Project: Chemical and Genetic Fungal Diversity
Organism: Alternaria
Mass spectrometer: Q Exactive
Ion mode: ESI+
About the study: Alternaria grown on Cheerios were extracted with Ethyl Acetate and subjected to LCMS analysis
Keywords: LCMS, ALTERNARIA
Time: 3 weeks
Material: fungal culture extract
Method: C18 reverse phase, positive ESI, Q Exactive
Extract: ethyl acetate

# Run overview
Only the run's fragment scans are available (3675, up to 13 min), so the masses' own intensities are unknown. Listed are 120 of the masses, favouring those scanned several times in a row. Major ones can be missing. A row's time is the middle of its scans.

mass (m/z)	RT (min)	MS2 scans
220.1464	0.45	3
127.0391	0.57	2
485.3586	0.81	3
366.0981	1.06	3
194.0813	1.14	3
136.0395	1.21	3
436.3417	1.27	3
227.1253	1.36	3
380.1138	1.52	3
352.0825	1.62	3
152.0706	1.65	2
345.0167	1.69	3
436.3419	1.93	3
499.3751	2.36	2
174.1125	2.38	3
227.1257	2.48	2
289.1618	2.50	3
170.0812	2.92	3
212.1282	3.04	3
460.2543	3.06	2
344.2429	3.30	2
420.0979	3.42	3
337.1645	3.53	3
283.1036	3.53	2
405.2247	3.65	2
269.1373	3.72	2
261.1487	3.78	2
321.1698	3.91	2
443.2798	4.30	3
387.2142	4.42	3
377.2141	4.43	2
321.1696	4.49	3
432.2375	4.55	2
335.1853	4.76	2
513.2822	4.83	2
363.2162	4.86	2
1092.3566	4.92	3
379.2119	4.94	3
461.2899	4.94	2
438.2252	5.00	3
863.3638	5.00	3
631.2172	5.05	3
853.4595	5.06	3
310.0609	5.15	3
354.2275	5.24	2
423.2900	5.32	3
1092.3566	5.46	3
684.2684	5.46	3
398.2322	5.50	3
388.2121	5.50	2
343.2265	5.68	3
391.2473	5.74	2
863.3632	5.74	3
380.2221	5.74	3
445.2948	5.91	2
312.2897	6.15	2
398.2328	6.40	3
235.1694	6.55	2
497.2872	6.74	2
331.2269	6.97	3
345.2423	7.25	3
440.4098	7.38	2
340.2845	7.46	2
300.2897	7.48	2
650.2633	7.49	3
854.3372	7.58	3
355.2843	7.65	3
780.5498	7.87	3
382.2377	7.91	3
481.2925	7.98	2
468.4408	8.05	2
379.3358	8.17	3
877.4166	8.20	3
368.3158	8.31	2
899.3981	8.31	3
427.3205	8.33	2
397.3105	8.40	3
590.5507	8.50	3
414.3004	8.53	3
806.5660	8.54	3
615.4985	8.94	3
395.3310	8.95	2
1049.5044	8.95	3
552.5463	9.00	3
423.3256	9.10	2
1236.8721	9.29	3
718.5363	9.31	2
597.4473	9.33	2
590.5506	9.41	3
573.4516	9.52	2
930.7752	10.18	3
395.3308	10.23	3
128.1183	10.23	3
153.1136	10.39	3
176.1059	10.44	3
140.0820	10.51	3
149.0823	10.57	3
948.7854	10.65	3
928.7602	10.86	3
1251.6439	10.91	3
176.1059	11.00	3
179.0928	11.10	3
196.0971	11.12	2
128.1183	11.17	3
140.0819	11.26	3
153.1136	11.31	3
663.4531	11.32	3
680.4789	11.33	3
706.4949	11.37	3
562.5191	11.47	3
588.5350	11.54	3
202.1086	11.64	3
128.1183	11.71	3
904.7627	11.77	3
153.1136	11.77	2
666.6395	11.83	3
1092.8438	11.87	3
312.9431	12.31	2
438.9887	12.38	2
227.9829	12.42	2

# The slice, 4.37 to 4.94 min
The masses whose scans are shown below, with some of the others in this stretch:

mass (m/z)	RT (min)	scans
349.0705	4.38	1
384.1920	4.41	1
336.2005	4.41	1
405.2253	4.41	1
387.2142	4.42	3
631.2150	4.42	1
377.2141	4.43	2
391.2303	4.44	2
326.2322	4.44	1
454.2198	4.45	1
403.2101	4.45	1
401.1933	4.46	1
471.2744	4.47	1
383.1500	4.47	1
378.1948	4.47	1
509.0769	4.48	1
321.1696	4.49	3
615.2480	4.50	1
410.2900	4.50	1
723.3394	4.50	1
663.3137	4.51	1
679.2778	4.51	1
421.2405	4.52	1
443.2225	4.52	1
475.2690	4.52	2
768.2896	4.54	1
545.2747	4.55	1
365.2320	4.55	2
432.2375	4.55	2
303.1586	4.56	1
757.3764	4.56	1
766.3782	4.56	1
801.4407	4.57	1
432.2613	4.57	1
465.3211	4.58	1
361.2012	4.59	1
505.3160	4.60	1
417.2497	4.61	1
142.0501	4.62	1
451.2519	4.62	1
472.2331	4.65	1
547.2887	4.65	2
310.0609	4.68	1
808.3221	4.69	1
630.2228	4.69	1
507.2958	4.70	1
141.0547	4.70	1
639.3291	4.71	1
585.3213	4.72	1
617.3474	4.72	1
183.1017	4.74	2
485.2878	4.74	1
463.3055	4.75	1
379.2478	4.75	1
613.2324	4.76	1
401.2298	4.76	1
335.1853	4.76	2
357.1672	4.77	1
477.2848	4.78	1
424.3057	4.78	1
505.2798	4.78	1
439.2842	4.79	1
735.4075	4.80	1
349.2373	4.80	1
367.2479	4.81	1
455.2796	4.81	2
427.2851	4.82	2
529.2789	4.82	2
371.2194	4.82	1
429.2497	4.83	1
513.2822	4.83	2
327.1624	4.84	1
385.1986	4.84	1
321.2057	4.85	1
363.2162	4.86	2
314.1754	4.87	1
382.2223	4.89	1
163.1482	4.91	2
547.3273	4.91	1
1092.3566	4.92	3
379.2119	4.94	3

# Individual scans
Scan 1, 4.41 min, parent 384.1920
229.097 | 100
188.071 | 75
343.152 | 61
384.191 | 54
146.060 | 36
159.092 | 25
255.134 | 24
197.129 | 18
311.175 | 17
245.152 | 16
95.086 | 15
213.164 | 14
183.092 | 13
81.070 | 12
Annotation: C21H26N3O4+; most likely C21H25N3O4 as [M+H]+. No structure assigned. Estimated probability 0.92.
Peak formulas, by exact mass:
81.070: C6H9+
95.086: C7H11+
146.060: C9H8NO+
159.092: C10H11N2+
183.092: C12H11N2+
188.071: C11H10NO2+ (loss of C10H16N2O2)
197.129: C10H17N2O2+ (loss of C11H9NO2)
213.164: C16H21+ (loss of C5H5N3O4)
229.097: C13H13N2O2+ (loss of C8H13NO2)
245.152: C14H19N3O+•
255.134: C12H19N2O4+ (loss of C9H7N)
311.175: C19H23N2O2+ (loss of C2H3NO2)
343.152: C18H21N3O4+•
384.191: precursor

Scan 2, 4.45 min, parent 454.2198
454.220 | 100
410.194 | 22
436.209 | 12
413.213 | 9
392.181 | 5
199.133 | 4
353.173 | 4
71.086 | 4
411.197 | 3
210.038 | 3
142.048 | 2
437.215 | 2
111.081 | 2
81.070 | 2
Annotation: C24H33NNaO6+; most likely C24H33NO6 as [M+Na]+. No structure assigned. Estimated probability 0.95.
Peak formulas, by exact mass:
71.086: C5H11+
81.070: C6H9+
111.081: C7H11O+
142.048: C4H9NNaO3+
199.133: C11H19O3+
210.038: C7H9NNaO5+
353.173: C20H26NaO4+ (loss of C4H7NO2)
410.194: C22H29NNaO5+ (loss of C2H4O)
436.209: C24H31NNaO5+ (loss of H2O)
454.220: precursor

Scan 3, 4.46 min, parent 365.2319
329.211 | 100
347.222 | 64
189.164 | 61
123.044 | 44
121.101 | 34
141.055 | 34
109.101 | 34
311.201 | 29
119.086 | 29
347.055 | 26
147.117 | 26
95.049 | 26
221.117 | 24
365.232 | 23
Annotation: Ion formula C21H33O5+; adduct and structure open. Estimated probability 1.00.
Peak formulas, by exact mass:
95.049: C6H7O+
109.101: C8H13+
119.086: C9H11+
123.044: C7H7O2+
141.055: C7H9O3+
147.117: C11H15+
189.164: C14H21+ (loss of C7H12O5)
221.117: C13H17O3+ (loss of C8H16O2)
311.201: C21H27O2+ (loss of 3 H2O)
329.211: C21H29O3+ (loss of 2 H2O)
347.222: C21H31O4+ (loss of H2O)
365.232: precursor

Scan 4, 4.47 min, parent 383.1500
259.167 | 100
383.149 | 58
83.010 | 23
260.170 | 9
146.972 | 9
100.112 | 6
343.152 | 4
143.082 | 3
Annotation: Small ions: 100.112 C6H14N+. Tentative formulas, best first: C20H25ClN2NaO2+ 0.12. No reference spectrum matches.

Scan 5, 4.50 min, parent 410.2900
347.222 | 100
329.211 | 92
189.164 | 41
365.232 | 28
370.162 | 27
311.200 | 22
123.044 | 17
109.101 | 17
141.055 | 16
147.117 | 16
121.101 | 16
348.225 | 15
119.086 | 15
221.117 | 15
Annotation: C23H40NO5+; most likely C23H36O5 as [M+NH4]+. No structure assigned. Estimated probability 0.96. Likely class: Prenol lipids.
Peak formulas, by exact mass:
109.101: C8H13+
119.086: C9H11+
123.044: C7H7O2+
141.055: C7H9O3+
147.117: C11H15+
189.164: C14H21+
221.117: C13H17O3+ (loss of C10H23NO2)
311.200: C21H27O2+
329.211: C21H29O3+
347.222: C21H31O4+
365.232: C21H33O5+ (loss of C2H7N)

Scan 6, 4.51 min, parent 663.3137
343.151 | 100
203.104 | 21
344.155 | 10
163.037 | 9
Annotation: Ion formula C36H48NaO10+; adduct and structure open. Estimated probability 0.92.
Peak formulas, by exact mass:
163.037: C7H8NaO3+
203.104: C11H16NaO2+
343.151: C18H24NaO5+

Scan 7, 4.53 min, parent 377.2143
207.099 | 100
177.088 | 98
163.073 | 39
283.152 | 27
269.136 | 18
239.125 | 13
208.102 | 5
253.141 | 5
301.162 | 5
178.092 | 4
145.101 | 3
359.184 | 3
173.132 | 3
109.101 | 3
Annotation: Level 2: C14H28N6O6 | [M+H]+ | COCN(CO)c1nc(N(COC)COC)nc(N(COC)COC)n1.
Peak formulas, by exact mass:
109.101: C8H13+
163.073: C6H7N6+
177.088: C7H9N6+
207.099: C8H11N6O+
283.152: C11H19N6O3+
301.162: C11H21N6O4+ (loss of C3H8O2)

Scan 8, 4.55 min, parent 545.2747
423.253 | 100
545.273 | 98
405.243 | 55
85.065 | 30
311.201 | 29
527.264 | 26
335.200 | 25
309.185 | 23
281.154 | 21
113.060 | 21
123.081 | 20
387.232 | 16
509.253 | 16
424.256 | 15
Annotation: Ion formula C30H41O9+; adduct and structure open. Estimated probability 0.95.
Peak formulas, by exact mass:
85.065: C5H9O+
113.060: C6H9O2+
123.081: C8H11O+
281.154: C19H21O2+
309.185: C21H25O2+
311.201: C21H27O2+
335.200: C23H27O2+
387.232: C27H31O2+
405.243: C27H33O3+ (loss of C3H8O6)
423.253: C27H35O4+ (loss of C3H6O5)
509.253: C30H37O7+ (loss of 2 H2O)
527.264: C30H39O8+ (loss of H2O)
545.273: precursor

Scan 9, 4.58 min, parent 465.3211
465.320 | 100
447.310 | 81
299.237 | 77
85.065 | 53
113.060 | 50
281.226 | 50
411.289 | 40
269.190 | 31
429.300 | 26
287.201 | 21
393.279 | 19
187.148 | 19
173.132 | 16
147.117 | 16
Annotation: Ion formula C27H45O6+; adduct and structure open. Estimated probability 1.00. Likely class: Steroids and steroid derivatives.
Peak formulas, by exact mass:
85.065: C5H9O+
113.060: C6H9O2+
147.117: C11H15+
173.132: C13H17+
187.148: C14H19+
287.201: C19H27O2+ (loss of C8H18O4)
299.237: C21H31O+ (loss of C6H14O5)
393.279: C27H37O2+
411.289: C27H39O3+ (loss of 3 H2O)
429.300: C27H41O4+ (loss of 2 H2O)
447.310: C27H43O5+ (loss of H2O)
465.320: precursor

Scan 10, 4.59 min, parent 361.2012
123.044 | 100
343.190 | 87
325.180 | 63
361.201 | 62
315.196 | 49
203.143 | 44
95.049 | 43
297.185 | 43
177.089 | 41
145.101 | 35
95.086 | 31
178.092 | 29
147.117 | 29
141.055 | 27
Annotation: Ion formula C21H29O5+; adduct and structure open. Estimated probability 1.00. Likely class: Prenol lipids.
Peak formulas, by exact mass:
95.049: C6H7O+
95.086: C7H11+
123.044: C7H7O2+
141.055: C7H9O3+
145.101: C11H13+
147.117: C11H15+
203.143: C14H19O+ (loss of C7H10O4)
297.185: C20H25O2+ (loss of CH2O2 + H2O)
315.196: C20H27O3+ (loss of CH2O2)
325.180: C21H25O3+ (loss of 2 H2O)
343.190: C21H27O4+ (loss of H2O)
361.201: precursor

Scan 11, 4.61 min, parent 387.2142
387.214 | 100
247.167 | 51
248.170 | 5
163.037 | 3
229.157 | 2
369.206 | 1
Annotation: C21H32NaO5+; most likely C21H32O5 as [M+Na]+. No structure assigned. Estimated probability 0.98.
Chance of each structure for C21H32O5 [M+Na]+:
Talarolutin B, CC1CC(=O)C2=C(O1)OC1(C)CCC3C(C)(C)C(O)CC(O)C3(C)C1C2 (0.22)
Tricycloalternarene 6a, CC(CCC(O)C(C)(C)O)C1=CCC2(C)OC3=C(CC12)C(=O)CCC3O (0.11)
Tricycloalternarene E, CC(CO)CCCC(C)C1=CCC2(C)OC3=C(CC12O)C(=O)C(O)CC3 (0.11)
Tricycloalternarene 6b, CC(CCC(O)C(C)(C)O)C1=CCC2(C)OC3=C(CC12)C(=O)C(O)CC3 (0.08)
not listed (0.48)
Peak formulas, by exact mass:
163.037: C7H8NaO3+
247.167: C14H24NaO2+ (loss of C7H8O3)
387.214: precursor

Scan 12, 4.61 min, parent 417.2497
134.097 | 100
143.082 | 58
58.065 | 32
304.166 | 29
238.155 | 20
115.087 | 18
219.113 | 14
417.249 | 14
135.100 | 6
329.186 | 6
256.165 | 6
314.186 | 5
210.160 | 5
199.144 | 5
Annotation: C22H33N4O4+; most likely C22H32N4O4 as [M+H]+. No structure assigned. Estimated probability 1.00. Likely class: Carboxylic acids and derivatives.
Chance of each structure for C22H32N4O4 [M+H]+:
CC(C)CC1N=C(O)C(C)N(C)C(=O)CN=C(O)C(Cc2ccccc2)N(C)C1=O (0.14)
CC(C)CC1NC(=O)C(Cc2ccccc2)N(C)C(=O)CNC(=O)C(C)N(C)C1=O (in silico) (0.03)
not listed (0.83)
Peak formulas, by exact mass:
58.065: C3H8N+
115.087: C5H11N2O+
134.097: C9H12N+
143.082: C6H11N2O2+
199.144: C10H19N2O2+
210.160: C11H20N3O+
219.113: C12H15N2O2+ (loss of C10H18N2O2)
238.155: C12H20N3O2+ (loss of C10H13NO2)
256.165: C12H22N3O3+ (loss of C10H11NO)
304.166: C16H22N3O3+ (loss of C6H11NO)
314.186: C18H24N3O2+ (loss of C4H9NO2)
329.186: C19H25N2O3+ (loss of C3H8N2O)
417.249: precursor

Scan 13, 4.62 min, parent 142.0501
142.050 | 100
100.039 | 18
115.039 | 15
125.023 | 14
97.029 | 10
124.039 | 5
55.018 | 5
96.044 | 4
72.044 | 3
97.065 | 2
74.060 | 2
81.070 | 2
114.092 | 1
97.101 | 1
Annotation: Ion formula C6H8NO3+; adduct and structure open. Estimated probability 0.99.
Peak formulas, by exact mass:
55.018: C3H3O+ (loss of C3H5NO2)
72.044: C3H6NO+ (loss of C3H2O2)
96.044: C5H6NO+ (loss of CH2O2)
97.029: C5H5O2+ (loss of CH3NO)
100.039: C4H6NO2+ (loss of C2H2O)
115.039: C5H7O3+ (loss of HCN)
124.039: C6H6NO2+ (loss of H2O)
125.023: C6H5O3+ (loss of NH3)
142.050: precursor

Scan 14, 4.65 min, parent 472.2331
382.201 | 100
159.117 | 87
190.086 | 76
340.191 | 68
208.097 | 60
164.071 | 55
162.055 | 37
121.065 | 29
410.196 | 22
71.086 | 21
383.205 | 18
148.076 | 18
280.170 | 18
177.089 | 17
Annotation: Ion formula C26H34NO7+; adduct and structure open. Estimated probability 0.93.
Peak formulas, by exact mass:
71.086: C5H11+
121.065: C8H9O+
148.076: C9H10NO+
159.117: C12H15+
162.055: C9H8NO2+
164.071: C9H10NO2+
190.086: C11H12NO2+
208.097: C11H14NO3+
280.170: C19H22NO+ (loss of C7H12O6)
340.191: C21H26NO3+ (loss of C5H8O4)
382.201: C23H28NO4+ (loss of C3H6O3)
410.196: C24H28NO5+ (loss of C2H6O2)

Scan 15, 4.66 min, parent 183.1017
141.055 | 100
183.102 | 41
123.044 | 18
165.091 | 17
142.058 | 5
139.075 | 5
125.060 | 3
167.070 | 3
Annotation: Level 3: related to the [M+H]+ ion of 2-Methyl-5-(prop-1-en-2-yl)cyclohex-3-enone, C=C(C)C1C=CC(C)C(=O)C1, with +O2 (+31.9898 Da). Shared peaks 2, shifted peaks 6. Ion C10H15O3+, neutral C10H14O3. Likely change: two more oxygens. The scaffold is a hypothesis.
Peak formulas, by exact mass:
123.044: C7H7O2+ (loss of C3H8O)
125.060: C7H9O2+ (loss of C3H6O)
139.075: C8H11O2+ (loss of C2H4O)
141.055: C7H9O3+ (loss of C3H6)
165.091: C10H13O2+ (loss of H2O)
183.102: precursor

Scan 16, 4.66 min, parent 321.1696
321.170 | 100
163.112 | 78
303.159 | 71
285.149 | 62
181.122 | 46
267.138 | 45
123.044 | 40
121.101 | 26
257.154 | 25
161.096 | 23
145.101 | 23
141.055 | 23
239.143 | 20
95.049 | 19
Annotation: C18H25O5+; most likely C18H24O5 as [M+H]+. No structure assigned. Estimated probability 0.97.
Chance of each structure for C18H24O5 [M+H]+:
CC12CCC3C(CCC4(O)C(O)C(=O)C=CC34O)C1CCC2=O (0.04)
Tricycloalternarene L, CC(CCC(=O)O)C1=CCC2(C)OC3=C(CC12)C(=O)CCC3O (0.03)
Tricycloalternarene a, CC(CCC(=O)O)C1=CCC2(C)OC3=C(CC12)C(=O)C(O)CC3 (0.03)
not listed (0.90)
Peak formulas, by exact mass:
95.049: C6H7O+
123.044: C7H7O2+ (loss of C11H18O3)
141.055: C7H9O3+ (loss of C11H16O2)
145.101: C11H13+ (loss of C7H12O5)
161.096: C11H13O+ (loss of C7H12O4)
163.112: C11H15O+ (loss of C7H10O4)
181.122: C11H17O2+ (loss of C7H8O3)
239.143: C17H19O+
257.154: C17H21O2+ (loss of CH2O2 + H2O)
267.138: C18H19O2+ (loss of 3 H2O)
285.149: C18H21O3+ (loss of 2 H2O)
303.159: C18H23O4+ (loss of H2O)
321.170: precursor

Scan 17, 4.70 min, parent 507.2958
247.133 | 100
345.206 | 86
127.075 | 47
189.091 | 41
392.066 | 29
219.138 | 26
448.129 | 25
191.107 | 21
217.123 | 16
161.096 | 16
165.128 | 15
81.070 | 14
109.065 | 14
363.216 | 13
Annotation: Ion formula C28H43O8+; adduct and structure open. Estimated probability 0.94.
Peak formulas, by exact mass:
81.070: C6H9+
109.065: C7H9O+
127.075: C7H11O2+
161.096: C11H13O+
165.128: C11H17O+
189.091: C12H13O2+
191.107: C12H15O2+
217.123: C14H17O2+
219.138: C14H19O2+
247.133: C15H19O3+
345.206: C21H29O4+ (loss of C7H14O4)
363.216: C21H31O5+ (loss of C7H12O3)

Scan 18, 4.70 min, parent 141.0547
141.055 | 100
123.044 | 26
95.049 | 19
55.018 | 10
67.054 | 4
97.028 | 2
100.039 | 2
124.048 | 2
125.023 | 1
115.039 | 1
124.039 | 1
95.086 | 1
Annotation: Ion formula C7H9O3+; adduct and structure open. Estimated probability 1.00.
Peak formulas, by exact mass:
55.018: C3H3O+ (loss of C4H6O2)
67.054: C5H7+ (loss of C2H2O3)
95.049: C6H7O+ (loss of CH2O2)
97.028: C5H5O2+ (loss of C2H4O)
115.039: C5H7O3+ (loss of C2H2)
123.044: C7H7O2+ (loss of H2O)
125.023: C6H5O3+ (loss of CH4)
141.055: precursor

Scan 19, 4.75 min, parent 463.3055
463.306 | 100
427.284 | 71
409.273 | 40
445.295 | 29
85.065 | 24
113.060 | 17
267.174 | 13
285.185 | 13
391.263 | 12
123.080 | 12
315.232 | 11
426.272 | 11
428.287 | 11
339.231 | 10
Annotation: C27H43O6+; most likely C27H42O6 as [M+H]+. No structure assigned. Estimated probability 0.92. Likely class: Steroids and steroid derivatives.
Peak formulas, by exact mass:
85.065: C5H9O+
113.060: C6H9O2+
123.080: C8H11O+
285.185: C19H25O2+ (loss of C8H18O4)
315.232: C21H31O2+ (loss of C6H12O4)
391.263: C27H35O2+
409.273: C27H37O3+ (loss of 3 H2O)
427.284: C27H39O4+ (loss of 2 H2O)
445.295: C27H41O5+ (loss of H2O)
463.306: precursor

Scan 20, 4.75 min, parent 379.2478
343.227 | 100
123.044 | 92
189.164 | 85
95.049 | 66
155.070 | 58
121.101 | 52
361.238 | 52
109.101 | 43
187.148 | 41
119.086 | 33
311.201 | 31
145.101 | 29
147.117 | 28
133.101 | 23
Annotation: Ion formula C22H35O5+; adduct and structure open. Estimated probability 1.00. Likely class: Prenol lipids.
Peak formulas, by exact mass:
95.049: C6H7O+
109.101: C8H13+
119.086: C9H11+
123.044: C7H7O2+
133.101: C10H13+
145.101: C11H13+
147.117: C11H15+
155.070: C8H11O3+
187.148: C14H19+ (loss of C8H16O5)
189.164: C14H21+ (loss of C8H14O5)
311.201: C21H27O2+
343.227: C22H31O3+ (loss of 2 H2O)
361.238: C22H33O4+ (loss of H2O)

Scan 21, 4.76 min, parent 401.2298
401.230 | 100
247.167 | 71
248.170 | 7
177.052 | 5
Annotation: C22H34NaO5+; most likely C22H34O5 as [M+Na]+. No structure assigned. Estimated probability 1.00. Likely class: Prenol lipids.
Chance of each structure for C22H34O5 [M+Na]+:
Tricycloalternarene 7b, COC1CCC2=C(CC3C(C(C)CCC(O)C(C)(C)O)=CCC3(C)O2)C1=O (0.09)
Tricycloalternarene 7a, COC1CCC(=O)C2=C1OC1(C)CC=C(C(C)CCC(O)C(C)(C)O)C1C2 (0.07)
not listed (0.84)
Peak formulas, by exact mass:
177.052: C8H10NaO3+
247.167: C14H24NaO2+ (loss of C8H10O3)
401.230: precursor

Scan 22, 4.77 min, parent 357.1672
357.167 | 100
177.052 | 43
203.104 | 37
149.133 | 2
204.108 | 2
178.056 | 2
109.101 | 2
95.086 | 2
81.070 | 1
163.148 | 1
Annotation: C19H26NaO5+; most likely C19H26O5 as [M+Na]+. No structure assigned. Estimated probability 0.92.
Peak formulas, by exact mass:
149.133: C11H17+
177.052: C8H10NaO3+ (loss of C11H16O2)
203.104: C11H16NaO2+ (loss of C8H10O3)
357.167: precursor

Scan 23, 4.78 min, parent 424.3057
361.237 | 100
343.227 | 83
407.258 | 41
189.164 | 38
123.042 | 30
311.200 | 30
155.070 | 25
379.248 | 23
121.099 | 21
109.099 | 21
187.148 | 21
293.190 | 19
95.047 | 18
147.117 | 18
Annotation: C24H42NO5+; most likely C24H38O5 as [M+NH4]+. No structure assigned. Estimated probability 0.95. Likely class: Prenol lipids.
Peak formulas, by exact mass:
147.117: C11H15+
155.070: C8H11O3+
187.148: C14H19+
189.164: C14H21+
293.190: C21H25O+
311.200: C21H27O2+
343.227: C22H31O3+
361.237: C22H33O4+
379.248: C22H35O5+ (loss of C2H7N)

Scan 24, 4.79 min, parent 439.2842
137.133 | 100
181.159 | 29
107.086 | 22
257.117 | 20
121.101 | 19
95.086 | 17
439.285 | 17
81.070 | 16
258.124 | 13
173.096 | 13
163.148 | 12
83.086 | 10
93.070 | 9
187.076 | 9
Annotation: Ion formula C28H39O4+; adduct and structure open. Estimated probability 0.97.
Peak formulas, by exact mass:
81.070: C6H9+
83.086: C6H11+
93.070: C7H9+
95.086: C7H11+
107.086: C8H11+
137.133: C10H17+
163.148: C12H19+
173.096: C12H13O+
181.159: C12H21O+
187.076: C12H11O2+
257.117: C16H17O3+ (loss of C12H22O)
258.124: C16H18O3+•
439.285: precursor

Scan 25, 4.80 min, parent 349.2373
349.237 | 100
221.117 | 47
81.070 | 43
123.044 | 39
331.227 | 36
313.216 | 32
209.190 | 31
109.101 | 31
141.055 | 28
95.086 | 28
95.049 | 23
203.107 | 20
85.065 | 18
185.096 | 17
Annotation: Ion formula C21H33O4+; adduct and structure open. Estimated probability 1.00. Likely class: Prenol lipids.
Peak formulas, by exact mass:
81.070: C6H9+
85.065: C5H9O+
95.049: C6H7O+
95.086: C7H11+
109.101: C8H13+
123.044: C7H7O2+
141.055: C7H9O3+
185.096: C13H13O+
203.107: C13H15O2+ (loss of C8H18O2)
209.190: C14H25O+ (loss of C7H8O3)
221.117: C13H17O3+ (loss of C8H16O)
313.216: C21H29O2+ (loss of 2 H2O)
331.227: C21H31O3+ (loss of H2O)
349.237: precursor

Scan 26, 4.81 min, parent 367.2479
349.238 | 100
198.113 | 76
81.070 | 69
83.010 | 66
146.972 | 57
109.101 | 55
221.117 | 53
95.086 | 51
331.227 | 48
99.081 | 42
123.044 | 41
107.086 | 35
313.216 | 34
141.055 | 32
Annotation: Ion formula C21H35O5+; adduct and structure open. Estimated probability 0.99.
Chance of each structure for C21H34O5 [M+H]+:
Cortolone, CC12CCC(O)CC1CCC1C2C(=O)CC2(C)C1CCC2(O)C(O)CO (0.25)
Muronic acid, C=C1C(=O)OC(CCCCCCCCCCCCCC(C)=O)C1C(=O)O (0.06)
COC(=O)C=C(C)CCC1C(O)(C=O)CCC2C(C)(C)C(O)CCC12C (0.04)
not listed (0.65)
Peak formulas, by exact mass:
81.070: C6H9+
95.086: C7H11+
99.081: C6H11O+
107.086: C8H11+
109.101: C8H13+
123.044: C7H7O2+
141.055: C7H9O3+
221.117: C13H17O3+ (loss of C8H18O2)
313.216: C21H29O2+ (loss of 3 H2O)
331.227: C21H31O3+ (loss of 2 H2O)
349.238: C21H33O4+ (loss of H2O)

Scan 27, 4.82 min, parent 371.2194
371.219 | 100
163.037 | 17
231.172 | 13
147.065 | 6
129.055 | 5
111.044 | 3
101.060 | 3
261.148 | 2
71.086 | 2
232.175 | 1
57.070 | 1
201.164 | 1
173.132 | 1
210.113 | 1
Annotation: C21H32NaO4+; most likely C21H32O4 as [M+Na]+. No structure assigned. Estimated probability 0.93.
Peak formulas, by exact mass:
57.070: C4H9+
71.086: C5H11+
101.060: C5H9O2+
111.044: C6H7O2+
129.055: C6H9O3+
147.065: C6H11O4+
163.037: C7H8NaO3+
173.132: C13H17+ (loss of C8H15NaO4)
201.164: C15H21+ (loss of C6H11NaO4)
231.172: C14H24NaO+ (loss of C7H8O3)
261.148: C16H21O3+ (loss of C5H11NaO)
371.219: precursor

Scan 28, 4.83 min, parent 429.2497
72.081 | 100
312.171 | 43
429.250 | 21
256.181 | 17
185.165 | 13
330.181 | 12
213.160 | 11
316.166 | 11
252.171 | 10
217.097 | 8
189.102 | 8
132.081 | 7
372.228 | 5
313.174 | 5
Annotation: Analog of Tentoxin (CC(C)CC1NC(=O)C(C)N(C)C(=O)CNC(=O)C(=Cc2ccccc2)N(C)C1=O); mass difference +14.0157, +CH2. 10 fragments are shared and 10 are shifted. Likely C23H32N4O4, observed as [M+H]+. The formula is firmer than the structure.
Peak formulas, by exact mass:
72.081: C4H10N+
132.081: C9H10N+
185.165: C10H21N2O+
189.102: C11H13N2O+
213.160: C11H21N2O2+
217.097: C12H13N2O2+
252.171: C13H22N3O2+ (loss of C10H11NO2)
256.181: C16H22N3+ (loss of C7H11NO4)
312.171: C18H22N3O2+ (loss of C5H11NO2)
316.166: C17H22N3O3+ (loss of C6H11NO)
330.181: C18H24N3O3+ (loss of C5H9NO)
372.228: C21H30N3O3+ (loss of C2H3NO)
429.250: precursor

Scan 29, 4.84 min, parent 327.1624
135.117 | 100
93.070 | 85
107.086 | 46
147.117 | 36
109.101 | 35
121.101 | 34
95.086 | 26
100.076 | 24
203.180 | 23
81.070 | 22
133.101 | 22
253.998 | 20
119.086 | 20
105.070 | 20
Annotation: Best ion formula, uncertain: C17H27O4S+. Estimated probability 0.59.
Peak formulas, by exact mass:
81.070: C6H9+
93.070: C7H9+
95.086: C7H11+
105.070: C8H9+
107.086: C8H11+
109.101: C8H13+
119.086: C9H11+
133.101: C10H13+ (loss of C7H14O4S)
135.117: C10H15+ (loss of C7H12O4S)
147.117: C11H15+ (loss of C6H12O4S)
203.180: C15H23+ (loss of C2H4O4S)

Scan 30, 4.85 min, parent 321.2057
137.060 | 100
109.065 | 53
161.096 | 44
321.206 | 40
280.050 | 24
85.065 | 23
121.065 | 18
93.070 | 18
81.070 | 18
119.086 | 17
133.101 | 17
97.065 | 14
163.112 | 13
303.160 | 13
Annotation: Ion formula C19H29O4+; adduct and structure open. Estimated probability 1.00.
Peak formulas, by exact mass:
81.070: C6H9+
85.065: C5H9O+
93.070: C7H9+
97.065: C6H9O+
109.065: C7H9O+
119.086: C9H11+
121.065: C8H9O+
133.101: C10H13+ (loss of C9H16O4)
137.060: C8H9O2+ (loss of C11H20O2)
161.096: C11H13O+ (loss of C8H16O3)
163.112: C11H15O+ (loss of C8H14O3)
321.206: precursor

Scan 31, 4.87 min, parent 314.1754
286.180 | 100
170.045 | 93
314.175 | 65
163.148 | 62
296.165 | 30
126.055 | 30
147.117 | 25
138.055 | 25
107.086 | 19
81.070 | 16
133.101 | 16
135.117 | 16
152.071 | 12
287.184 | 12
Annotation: Ion formula C19H24NO3+; adduct and structure open. Estimated probability 0.95.
Peak formulas, by exact mass:
81.070: C6H9+
107.086: C8H11+
126.055: C6H8NO2+ (loss of C13H16O)
133.101: C10H13+ (loss of C9H11NO3)
135.117: C10H15+ (loss of C9H9NO3)
138.055: C7H8NO2+ (loss of C12H16O)
147.117: C11H15+ (loss of C8H9NO3)
152.071: C8H10NO2+ (loss of C11H14O)
163.148: C12H19+ (loss of C7H5NO3)
286.180: C18H24NO2+ (loss of CO)
296.165: C19H22NO2+ (loss of H2O)
314.175: precursor

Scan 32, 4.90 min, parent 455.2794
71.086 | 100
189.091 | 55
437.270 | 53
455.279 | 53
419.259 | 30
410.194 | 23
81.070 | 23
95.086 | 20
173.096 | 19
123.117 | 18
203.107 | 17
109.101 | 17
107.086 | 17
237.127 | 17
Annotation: Ion formula C28H39O5+; adduct and structure open. Estimated probability 0.99.
Peak formulas, by exact mass:
71.086: C5H11+
81.070: C6H9+
95.086: C7H11+
107.086: C8H11+
109.101: C8H13+
123.117: C9H15+
173.096: C12H13O+
189.091: C12H13O2+
203.107: C13H15O2+
237.127: C17H17O+
419.259: C28H35O3+ (loss of 2 H2O)
437.270: C28H37O4+ (loss of H2O)
455.279: precursor

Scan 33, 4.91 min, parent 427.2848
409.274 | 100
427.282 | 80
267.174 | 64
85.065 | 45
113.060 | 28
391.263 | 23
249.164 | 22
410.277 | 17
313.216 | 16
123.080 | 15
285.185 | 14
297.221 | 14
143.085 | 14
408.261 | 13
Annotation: Elutes with scan 19, and the two masses fit one molecule, C27H42O6, as [M+H]+ there and [M+H-2H2O]+ here. So this ion is probably C27H39O4+.
Peak formulas, by exact mass:
85.065: C5H9O+
113.060: C6H9O2+
123.080: C8H11O+
143.085: C11H11+
249.164: C19H21+ (loss of C8H18O4)
267.174: C19H23O+ (loss of C8H16O3)
285.185: C19H25O2+ (loss of C8H14O2)
297.221: C21H29O+ (loss of C6H10O3)
313.216: C21H29O2+ (loss of C6H10O2)
391.263: C27H35O2+ (loss of 2 H2O)
409.274: C27H37O3+ (loss of H2O)
427.282: precursor

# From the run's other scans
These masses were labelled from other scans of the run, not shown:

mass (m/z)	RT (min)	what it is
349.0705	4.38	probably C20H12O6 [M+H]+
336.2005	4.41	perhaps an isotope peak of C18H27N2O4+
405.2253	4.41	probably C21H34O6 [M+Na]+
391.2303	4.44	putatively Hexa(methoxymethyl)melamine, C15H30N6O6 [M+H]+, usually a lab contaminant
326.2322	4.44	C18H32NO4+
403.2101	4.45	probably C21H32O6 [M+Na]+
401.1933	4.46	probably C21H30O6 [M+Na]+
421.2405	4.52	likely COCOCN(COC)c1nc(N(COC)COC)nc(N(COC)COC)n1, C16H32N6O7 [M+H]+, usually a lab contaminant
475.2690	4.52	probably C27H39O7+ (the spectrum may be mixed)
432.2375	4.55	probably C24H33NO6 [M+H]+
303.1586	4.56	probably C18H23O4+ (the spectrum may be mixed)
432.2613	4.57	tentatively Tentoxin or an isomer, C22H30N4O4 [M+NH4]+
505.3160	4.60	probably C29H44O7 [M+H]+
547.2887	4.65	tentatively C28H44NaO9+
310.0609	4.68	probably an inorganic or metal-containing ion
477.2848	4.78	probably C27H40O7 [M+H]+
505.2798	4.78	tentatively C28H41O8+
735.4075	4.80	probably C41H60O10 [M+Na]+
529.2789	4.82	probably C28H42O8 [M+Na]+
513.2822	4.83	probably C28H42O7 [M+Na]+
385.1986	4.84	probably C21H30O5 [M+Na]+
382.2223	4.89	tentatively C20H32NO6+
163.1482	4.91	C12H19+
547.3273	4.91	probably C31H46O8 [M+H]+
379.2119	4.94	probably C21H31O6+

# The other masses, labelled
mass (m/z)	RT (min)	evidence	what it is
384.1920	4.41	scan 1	probably C21H25N3O4 [M+H]+
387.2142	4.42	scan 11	probably C21H32O5 [M+Na]+
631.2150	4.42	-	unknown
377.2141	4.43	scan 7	putatively COCN(CO)c1nc(N(COC)COC)nc(N(COC)COC)n1, C14H28N6O6 [M+H]+, usually a lab contaminant
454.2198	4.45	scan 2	probably C24H33NO6 [M+Na]+
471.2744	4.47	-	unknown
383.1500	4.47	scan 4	unknown
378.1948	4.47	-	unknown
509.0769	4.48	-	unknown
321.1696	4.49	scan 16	probably C18H24O5 [M+H]+
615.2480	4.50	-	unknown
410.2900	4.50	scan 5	probably C23H36O5 [M+NH4]+
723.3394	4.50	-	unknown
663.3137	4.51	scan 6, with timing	probably [2M+Na]+ of the molecule that gives 321.1696 (C18H24O5)
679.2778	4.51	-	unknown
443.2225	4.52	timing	probably [M+Na]+ of the molecule that gives 421.2405 (likely COCOCN(COC)c1nc(N(COC)COC)nc(N(COC)COC)n1), usually a lab contaminant
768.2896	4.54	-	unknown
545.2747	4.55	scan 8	C30H41O9+
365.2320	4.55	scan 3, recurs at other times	C21H33O5+ (perhaps background, or a peak's tail)
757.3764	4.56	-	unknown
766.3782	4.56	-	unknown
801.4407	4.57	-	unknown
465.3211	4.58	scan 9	C27H45O6+
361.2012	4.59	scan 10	C21H29O5+
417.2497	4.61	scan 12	probably C22H32N4O4 [M+H]+
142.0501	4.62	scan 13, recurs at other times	C6H8NO3+ (perhaps background, or a peak's tail)
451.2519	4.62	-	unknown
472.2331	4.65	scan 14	C26H34NO7+
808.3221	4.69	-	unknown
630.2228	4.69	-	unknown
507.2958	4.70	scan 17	C28H43O8+
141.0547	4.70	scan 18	C7H9O3+
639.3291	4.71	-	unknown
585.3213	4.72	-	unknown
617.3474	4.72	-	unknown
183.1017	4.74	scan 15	probably C10H14O3 [M+H]+
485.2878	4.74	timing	probably [M+Na]+ of the molecule that gives 463.3055 (C27H42O6)
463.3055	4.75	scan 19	probably C27H42O6 [M+H]+
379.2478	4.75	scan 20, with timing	probably [M+H]+ of the molecule that gives 401.2298 (C22H34O5)
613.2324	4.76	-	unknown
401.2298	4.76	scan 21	probably C22H34O5 [M+Na]+
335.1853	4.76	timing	probably [M+H]+ of the molecule that gives 357.1672 (C19H26O5)
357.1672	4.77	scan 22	probably C19H26O5 [M+Na]+
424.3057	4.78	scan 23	probably C24H38O5 [M+NH4]+
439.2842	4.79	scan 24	C28H39O4+
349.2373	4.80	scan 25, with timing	probably [M+H]+ of the molecule that gives 371.2194 (C21H32O4)
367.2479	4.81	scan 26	C21H35O5+
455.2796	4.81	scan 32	C28H39O5+
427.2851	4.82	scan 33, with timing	probably [M+H-2H2O]+ of the molecule that gives 463.3055 (C27H42O6)
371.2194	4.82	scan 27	probably C21H32O4 [M+Na]+
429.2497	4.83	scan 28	probably C23H32N4O4 [M+H]+
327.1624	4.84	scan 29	tentatively C17H27O4S+
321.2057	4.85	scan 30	C19H29O4+
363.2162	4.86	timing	probably [M+H]+ of the molecule that gives 385.1986 (C21H30O5)
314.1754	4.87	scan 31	C19H24NO3+
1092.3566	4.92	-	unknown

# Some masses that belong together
- At 4.49 min, 2 masses probably come from one molecule, C18H24O5: 321.1696 [M+H]+ and 663.3137 [2M+Na]+.
- At 4.52 min, 2 masses probably come from one molecule, likely COCOCN(COC)c1nc(N(COC)COC)nc(N(COC)COC)n1 (C16H32N6O7), usually a lab contaminant: 421.2405 [M+H]+ and 443.2225 [M+Na]+.
- At 4.75 min, 3 masses probably come from one molecule, C27H42O6: 463.3055 [M+H]+, 485.2878 [M+Na]+ and 427.2851 [M+H-2H2O]+.
- At 4.76 min, 2 masses probably come from one molecule, C22H34O5: 401.2298 [M+Na]+ and 379.2478 [M+H]+.
- At 4.77 min, 2 masses probably come from one molecule, C19H26O5: 357.1672 [M+Na]+ and 335.1853 [M+H]+.
- At 4.82 min, 2 masses probably come from one molecule, C21H32O4: 371.2194 [M+Na]+ and 349.2373 [M+H]+.
- At 4.84 min, 2 masses probably come from one molecule, C21H30O5: 385.1986 [M+Na]+ and 363.2162 [M+H]+.